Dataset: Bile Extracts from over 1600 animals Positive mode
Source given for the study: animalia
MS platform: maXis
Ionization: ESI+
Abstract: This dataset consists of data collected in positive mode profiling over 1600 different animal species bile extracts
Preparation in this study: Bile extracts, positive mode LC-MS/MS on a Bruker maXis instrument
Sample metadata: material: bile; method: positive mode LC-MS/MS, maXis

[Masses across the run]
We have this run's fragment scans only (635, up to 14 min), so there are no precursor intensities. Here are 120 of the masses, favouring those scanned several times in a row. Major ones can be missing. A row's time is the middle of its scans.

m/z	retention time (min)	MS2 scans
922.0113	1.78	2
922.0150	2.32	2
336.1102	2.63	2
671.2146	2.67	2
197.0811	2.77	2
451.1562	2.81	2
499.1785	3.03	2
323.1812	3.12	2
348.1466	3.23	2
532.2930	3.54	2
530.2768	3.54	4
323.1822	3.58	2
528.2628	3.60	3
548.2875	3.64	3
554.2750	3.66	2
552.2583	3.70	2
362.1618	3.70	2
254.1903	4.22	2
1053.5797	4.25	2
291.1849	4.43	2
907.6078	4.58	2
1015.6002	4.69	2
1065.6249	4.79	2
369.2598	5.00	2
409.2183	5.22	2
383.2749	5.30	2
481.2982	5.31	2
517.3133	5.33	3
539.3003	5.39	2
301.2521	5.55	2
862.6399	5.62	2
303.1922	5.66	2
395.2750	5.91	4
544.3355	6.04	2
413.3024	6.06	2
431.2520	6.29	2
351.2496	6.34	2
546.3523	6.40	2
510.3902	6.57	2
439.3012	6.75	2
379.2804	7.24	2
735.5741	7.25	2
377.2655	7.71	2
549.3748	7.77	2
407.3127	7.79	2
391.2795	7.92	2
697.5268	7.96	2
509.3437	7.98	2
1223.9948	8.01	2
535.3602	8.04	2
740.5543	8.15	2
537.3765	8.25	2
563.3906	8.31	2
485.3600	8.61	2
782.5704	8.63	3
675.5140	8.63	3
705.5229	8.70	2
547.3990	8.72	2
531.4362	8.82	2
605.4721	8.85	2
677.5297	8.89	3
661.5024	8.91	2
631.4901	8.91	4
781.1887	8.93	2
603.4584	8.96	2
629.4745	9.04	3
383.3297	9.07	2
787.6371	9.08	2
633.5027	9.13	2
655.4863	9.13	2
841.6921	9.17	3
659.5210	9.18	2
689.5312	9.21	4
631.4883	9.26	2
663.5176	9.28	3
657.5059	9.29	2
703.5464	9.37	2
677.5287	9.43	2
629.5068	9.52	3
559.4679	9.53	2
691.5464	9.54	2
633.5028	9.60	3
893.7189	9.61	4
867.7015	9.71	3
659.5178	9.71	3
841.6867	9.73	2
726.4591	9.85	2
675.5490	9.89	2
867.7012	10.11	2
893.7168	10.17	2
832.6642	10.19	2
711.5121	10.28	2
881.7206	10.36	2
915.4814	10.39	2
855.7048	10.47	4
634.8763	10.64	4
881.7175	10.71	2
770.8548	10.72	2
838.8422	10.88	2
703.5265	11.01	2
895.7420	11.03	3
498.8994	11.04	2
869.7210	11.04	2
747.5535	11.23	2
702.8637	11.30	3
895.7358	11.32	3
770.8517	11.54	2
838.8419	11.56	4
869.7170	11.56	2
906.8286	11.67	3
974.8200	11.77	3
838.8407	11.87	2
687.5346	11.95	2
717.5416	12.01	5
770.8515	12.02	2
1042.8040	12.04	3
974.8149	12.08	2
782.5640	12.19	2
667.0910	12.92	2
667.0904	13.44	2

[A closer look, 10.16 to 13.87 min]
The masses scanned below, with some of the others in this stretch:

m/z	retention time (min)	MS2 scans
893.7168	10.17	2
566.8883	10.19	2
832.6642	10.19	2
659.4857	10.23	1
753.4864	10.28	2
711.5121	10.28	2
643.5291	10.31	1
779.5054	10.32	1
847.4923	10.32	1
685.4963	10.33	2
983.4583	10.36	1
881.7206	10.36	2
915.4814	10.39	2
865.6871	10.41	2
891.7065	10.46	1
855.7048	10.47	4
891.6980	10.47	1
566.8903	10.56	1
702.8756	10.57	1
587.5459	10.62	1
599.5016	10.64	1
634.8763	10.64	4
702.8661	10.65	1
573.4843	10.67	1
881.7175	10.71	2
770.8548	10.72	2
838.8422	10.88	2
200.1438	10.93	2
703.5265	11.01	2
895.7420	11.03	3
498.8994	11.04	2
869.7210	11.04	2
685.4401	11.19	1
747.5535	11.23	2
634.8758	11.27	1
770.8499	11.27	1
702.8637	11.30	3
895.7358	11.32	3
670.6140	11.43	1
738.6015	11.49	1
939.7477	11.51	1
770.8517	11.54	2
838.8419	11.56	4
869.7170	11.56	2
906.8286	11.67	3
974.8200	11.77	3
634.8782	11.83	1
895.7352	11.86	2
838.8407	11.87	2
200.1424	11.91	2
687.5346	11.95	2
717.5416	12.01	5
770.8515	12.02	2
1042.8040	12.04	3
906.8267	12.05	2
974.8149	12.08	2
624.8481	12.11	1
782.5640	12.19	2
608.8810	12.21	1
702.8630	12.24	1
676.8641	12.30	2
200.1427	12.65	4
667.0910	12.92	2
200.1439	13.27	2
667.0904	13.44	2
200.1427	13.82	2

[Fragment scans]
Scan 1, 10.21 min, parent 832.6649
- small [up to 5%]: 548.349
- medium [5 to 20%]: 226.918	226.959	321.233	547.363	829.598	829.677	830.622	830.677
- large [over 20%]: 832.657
Composition C48H91NNaO8+; not identified further. Another ion of the same compound would help confirm this.

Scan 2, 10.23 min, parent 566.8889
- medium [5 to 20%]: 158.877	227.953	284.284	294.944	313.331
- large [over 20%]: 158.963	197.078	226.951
Reads as salt cluster ion.

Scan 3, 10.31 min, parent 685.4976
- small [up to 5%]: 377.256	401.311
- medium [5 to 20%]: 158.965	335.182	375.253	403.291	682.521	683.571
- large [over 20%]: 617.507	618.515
Reads as siloxane background ion. This scan alone may not settle the call.

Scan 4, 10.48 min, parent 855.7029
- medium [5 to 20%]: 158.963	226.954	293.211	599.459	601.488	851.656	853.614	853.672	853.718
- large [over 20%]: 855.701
Best ion formula, uncertain: C49H95N2O9+. Another ion of the same compound would help confirm this.

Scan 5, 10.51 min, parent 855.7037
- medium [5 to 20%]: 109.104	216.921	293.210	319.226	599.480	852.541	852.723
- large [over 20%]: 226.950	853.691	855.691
Best ion formula, uncertain: C49H95N2O9+. Another ion of the same compound would help confirm this.

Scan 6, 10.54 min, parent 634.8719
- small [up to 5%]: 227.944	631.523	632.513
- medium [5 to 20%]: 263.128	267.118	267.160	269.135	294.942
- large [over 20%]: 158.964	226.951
Reads as salt cluster ion.

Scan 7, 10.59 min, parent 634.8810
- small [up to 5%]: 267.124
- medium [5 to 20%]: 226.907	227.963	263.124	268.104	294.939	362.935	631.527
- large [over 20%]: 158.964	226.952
Reads as salt cluster ion.

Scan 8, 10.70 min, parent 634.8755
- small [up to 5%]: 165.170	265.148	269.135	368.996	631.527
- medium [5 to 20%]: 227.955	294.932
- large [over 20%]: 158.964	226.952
Reads as salt cluster ion.

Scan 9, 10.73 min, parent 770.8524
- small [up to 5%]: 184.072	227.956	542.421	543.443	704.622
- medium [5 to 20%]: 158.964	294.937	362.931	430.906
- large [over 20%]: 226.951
Reads as salt cluster ion.

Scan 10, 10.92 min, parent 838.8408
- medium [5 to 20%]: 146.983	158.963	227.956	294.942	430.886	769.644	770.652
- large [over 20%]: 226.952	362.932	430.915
Reads as salt cluster ion.

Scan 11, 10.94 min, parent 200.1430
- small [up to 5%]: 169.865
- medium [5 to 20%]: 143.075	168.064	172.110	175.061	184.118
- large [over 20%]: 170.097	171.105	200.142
Ion C14H18N+, likely [M+H]+ of C14H17N; structure open. This scan alone may not settle the call.
Fragment ions: 170.097 C12H12N+ (C2H6 lost) | 200.142 C14H18N+ precursor

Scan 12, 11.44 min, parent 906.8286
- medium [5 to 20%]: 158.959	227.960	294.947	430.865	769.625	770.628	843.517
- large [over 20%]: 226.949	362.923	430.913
Reads as salt cluster ion. This scan alone may not settle the call.

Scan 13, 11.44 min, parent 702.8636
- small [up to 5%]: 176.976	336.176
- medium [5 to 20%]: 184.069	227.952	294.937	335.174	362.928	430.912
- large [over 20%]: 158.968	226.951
Reads as salt cluster ion. This scan alone may not settle the call.

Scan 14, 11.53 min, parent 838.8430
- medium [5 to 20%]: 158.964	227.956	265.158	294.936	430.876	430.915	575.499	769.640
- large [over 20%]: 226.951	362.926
Reads as salt cluster ion.

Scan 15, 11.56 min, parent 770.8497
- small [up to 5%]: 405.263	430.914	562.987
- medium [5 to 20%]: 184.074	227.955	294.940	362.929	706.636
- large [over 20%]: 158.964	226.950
Reads as salt cluster ion.

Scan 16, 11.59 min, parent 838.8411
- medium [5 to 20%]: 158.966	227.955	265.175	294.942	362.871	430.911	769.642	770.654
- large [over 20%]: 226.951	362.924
Reads as salt cluster ion.

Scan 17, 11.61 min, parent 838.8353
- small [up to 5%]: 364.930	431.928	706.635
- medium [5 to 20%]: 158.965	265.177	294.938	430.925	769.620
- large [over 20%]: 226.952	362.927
Reads as salt cluster ion. This scan alone may not settle the call.

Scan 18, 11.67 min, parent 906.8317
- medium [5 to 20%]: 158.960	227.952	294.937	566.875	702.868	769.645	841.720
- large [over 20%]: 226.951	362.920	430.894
Reads as salt cluster ion. This scan alone may not settle the call.

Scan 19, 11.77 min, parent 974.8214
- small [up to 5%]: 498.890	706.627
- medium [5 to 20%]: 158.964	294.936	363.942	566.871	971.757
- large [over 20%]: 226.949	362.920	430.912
Reads as salt cluster ion (C14H14O28Na15+).

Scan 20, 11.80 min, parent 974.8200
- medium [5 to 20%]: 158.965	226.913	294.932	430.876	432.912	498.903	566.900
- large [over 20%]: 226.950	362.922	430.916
Reads as salt cluster ion.

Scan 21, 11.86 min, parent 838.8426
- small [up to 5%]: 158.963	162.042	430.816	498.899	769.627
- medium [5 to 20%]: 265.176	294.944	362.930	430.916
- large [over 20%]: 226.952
Reads as salt cluster ion.

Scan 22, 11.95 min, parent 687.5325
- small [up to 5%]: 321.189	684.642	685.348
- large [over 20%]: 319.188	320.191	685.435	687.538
Candidate ion formulas, none certain: C39H76O7P+ 0.44. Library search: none.

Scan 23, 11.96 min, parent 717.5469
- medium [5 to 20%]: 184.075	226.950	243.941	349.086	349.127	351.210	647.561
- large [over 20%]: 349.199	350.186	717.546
Ion C45H74NaO5+, likely [M+Na]+ of C45H74O5; structure open. This scan alone may not settle the call.
Chance of each structure for C45H74O5 [M+Na]+: 0.33 CCCCCC(O)C=CC1C(O)CC(O)C1CC=CCC(=O)OC1CCC2(C)C(=CCC3C2CCC2(C)C(C(C)CCCC(C)C)CCC32)C1 | 0.67 not listed

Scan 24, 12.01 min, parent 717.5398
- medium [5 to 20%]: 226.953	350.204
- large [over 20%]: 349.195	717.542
Best ion formula, uncertain: C45H74NaO5+.

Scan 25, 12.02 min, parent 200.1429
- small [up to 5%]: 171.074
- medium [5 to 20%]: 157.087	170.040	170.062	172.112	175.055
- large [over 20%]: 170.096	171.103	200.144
Ion C14H18N+, likely [M+H]+ of C14H17N; structure open.
Fragment ions: 170.096 C12H12N+ (C2H6 lost) | 172.112 C12H14N+ (C2H4 lost) | 200.144 C14H18N+ precursor

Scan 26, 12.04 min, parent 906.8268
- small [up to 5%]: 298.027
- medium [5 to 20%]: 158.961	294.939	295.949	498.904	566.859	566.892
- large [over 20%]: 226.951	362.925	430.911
Reads as salt cluster ion.

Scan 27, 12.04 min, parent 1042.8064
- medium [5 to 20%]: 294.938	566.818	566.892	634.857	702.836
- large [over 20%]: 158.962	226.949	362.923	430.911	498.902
Reads as salt cluster ion.

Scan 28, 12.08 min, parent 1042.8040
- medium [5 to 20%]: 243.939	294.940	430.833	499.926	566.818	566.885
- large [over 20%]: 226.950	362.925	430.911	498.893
Reads as salt cluster ion.

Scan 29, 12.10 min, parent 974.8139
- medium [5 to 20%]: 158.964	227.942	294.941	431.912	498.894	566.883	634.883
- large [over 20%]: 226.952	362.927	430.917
Reads as salt cluster ion.

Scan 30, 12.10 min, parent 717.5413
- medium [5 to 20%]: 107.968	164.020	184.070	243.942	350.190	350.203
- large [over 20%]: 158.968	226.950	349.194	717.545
Ion C45H74NaO5+, likely [M+Na]+ of C45H74O5; structure open.

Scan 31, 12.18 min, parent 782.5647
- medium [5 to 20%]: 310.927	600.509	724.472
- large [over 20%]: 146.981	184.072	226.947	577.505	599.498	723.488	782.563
Best ion formula, uncertain: C42H82NNaO8P+. Likely class: Glycerophospholipids.
Fragment ions: 146.981 C2H5NaO4P+ | 723.488 C39H73NaO8P+ (C3H9N lost) | 782.563 C42H82NNaO8P+ precursor

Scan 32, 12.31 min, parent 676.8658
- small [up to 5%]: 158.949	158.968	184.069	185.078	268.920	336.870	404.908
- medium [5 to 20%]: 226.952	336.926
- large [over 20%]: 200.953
Reads as inorganic or metal-containing ion.

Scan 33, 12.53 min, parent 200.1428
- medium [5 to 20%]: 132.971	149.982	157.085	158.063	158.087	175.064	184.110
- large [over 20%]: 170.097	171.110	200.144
Best ion formula, uncertain: C14H18N+.

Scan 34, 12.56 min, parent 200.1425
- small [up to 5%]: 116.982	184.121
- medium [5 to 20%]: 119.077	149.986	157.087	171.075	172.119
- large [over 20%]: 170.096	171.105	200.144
Best ion formula, uncertain: C14H18N+.
Chance of each structure for C14H17N [M+H]+: 0.06 6-butan-2-yl-2-methylquinoline, CCC(C)c1ccc2nc(C)ccc2c1 | 0.06 2-butan-2-yl-4-methylquinoline, CCC(C)c1cc(C)c2ccccc2n1 | 0.88 not listed
Fragment ions: 170.096 C12H12N+ (C2H6 lost) | 200.144 C14H18N+ precursor

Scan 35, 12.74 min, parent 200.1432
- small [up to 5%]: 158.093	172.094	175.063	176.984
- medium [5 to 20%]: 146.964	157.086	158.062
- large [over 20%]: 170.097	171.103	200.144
Best ion formula, uncertain: C14H18N+.
Chance of each structure for C14H17N [M+H]+: 0.06 6-butan-2-yl-2-methylquinoline, CCC(C)c1ccc2nc(C)ccc2c1 | 0.06 2-butan-2-yl-4-methylquinoline, CCC(C)c1cc(C)c2ccccc2n1 | 0.88 not listed
Fragment ions: 170.097 C12H12N+ (C2H6 lost) | 200.144 C14H18N+ precursor

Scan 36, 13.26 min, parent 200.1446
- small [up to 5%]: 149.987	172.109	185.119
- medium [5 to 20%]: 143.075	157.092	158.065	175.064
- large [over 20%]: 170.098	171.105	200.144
Best ion formula, uncertain: C14H18N+. This scan alone may not settle the call.

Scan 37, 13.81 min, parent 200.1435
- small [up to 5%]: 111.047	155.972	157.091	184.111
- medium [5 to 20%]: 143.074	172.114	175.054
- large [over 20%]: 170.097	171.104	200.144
Ion C14H18N+, likely [M+H]+ of C14H17N; structure open. This scan alone may not settle the call.
Fragment ions: 170.097 C12H12N+ (C2H6 lost) | 184.111 C13H14N+ (CH4 lost) | 200.144 C14H18N+ precursor

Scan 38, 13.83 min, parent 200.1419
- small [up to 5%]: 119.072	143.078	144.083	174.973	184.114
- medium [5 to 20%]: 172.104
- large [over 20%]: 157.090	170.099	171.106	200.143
Best ion formula, uncertain: C14H18N+. This scan alone may not settle the call.

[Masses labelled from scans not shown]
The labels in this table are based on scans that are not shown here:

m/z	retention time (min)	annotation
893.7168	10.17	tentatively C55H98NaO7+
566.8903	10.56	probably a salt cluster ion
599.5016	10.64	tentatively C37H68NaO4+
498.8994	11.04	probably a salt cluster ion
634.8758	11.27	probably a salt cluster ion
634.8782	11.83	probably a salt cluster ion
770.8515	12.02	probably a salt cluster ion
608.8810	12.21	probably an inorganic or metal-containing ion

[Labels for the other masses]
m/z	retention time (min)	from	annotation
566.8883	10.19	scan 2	probably a salt cluster ion
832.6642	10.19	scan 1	probably C48H91NNaO8+
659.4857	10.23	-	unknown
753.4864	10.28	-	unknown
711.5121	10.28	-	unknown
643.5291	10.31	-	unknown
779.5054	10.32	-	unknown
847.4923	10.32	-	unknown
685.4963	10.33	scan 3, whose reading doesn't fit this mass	unknown
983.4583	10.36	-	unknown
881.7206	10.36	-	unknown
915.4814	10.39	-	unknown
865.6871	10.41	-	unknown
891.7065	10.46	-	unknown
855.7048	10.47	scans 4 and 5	tentatively C49H95N2O9+
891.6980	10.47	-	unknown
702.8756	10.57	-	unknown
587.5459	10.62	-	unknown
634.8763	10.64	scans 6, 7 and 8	probably a salt cluster ion
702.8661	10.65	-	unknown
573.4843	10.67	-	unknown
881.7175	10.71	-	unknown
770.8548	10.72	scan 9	probably a salt cluster ion
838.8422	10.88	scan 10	probably a salt cluster ion
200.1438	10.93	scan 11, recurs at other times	probably C14H17N [M+H]+ (perhaps background, or a peak's tail)
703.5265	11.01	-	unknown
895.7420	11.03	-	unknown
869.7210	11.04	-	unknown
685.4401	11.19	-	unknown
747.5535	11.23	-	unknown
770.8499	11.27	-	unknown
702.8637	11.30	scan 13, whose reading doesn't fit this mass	unknown
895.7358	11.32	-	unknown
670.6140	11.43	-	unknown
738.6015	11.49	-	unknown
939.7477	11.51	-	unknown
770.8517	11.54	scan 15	probably a salt cluster ion
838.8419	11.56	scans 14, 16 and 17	probably a salt cluster ion
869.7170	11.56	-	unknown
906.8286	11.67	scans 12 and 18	probably a salt cluster ion
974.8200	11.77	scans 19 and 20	probably a salt cluster ion
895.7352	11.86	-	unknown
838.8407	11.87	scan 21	probably a salt cluster ion
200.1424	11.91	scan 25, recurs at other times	probably C14H17N [M+H]+ (perhaps background, or a peak's tail)
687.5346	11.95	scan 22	unknown
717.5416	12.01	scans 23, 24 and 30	probably C45H74O5 [M+Na]+
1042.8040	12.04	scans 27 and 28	probably a salt cluster ion
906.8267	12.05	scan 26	probably a salt cluster ion
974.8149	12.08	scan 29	probably a salt cluster ion
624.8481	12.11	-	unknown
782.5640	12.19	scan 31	tentatively C42H82NNaO8P+
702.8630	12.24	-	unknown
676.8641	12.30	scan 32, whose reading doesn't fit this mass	unknown
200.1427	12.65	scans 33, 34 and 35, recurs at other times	tentatively C14H18N+ (perhaps background, or a peak's tail)
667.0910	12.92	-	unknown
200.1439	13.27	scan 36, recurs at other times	tentatively C14H18N+ (perhaps background, or a peak's tail)
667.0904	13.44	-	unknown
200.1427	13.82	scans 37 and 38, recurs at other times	probably C14H17N [M+H]+ (perhaps background, or a peak's tail)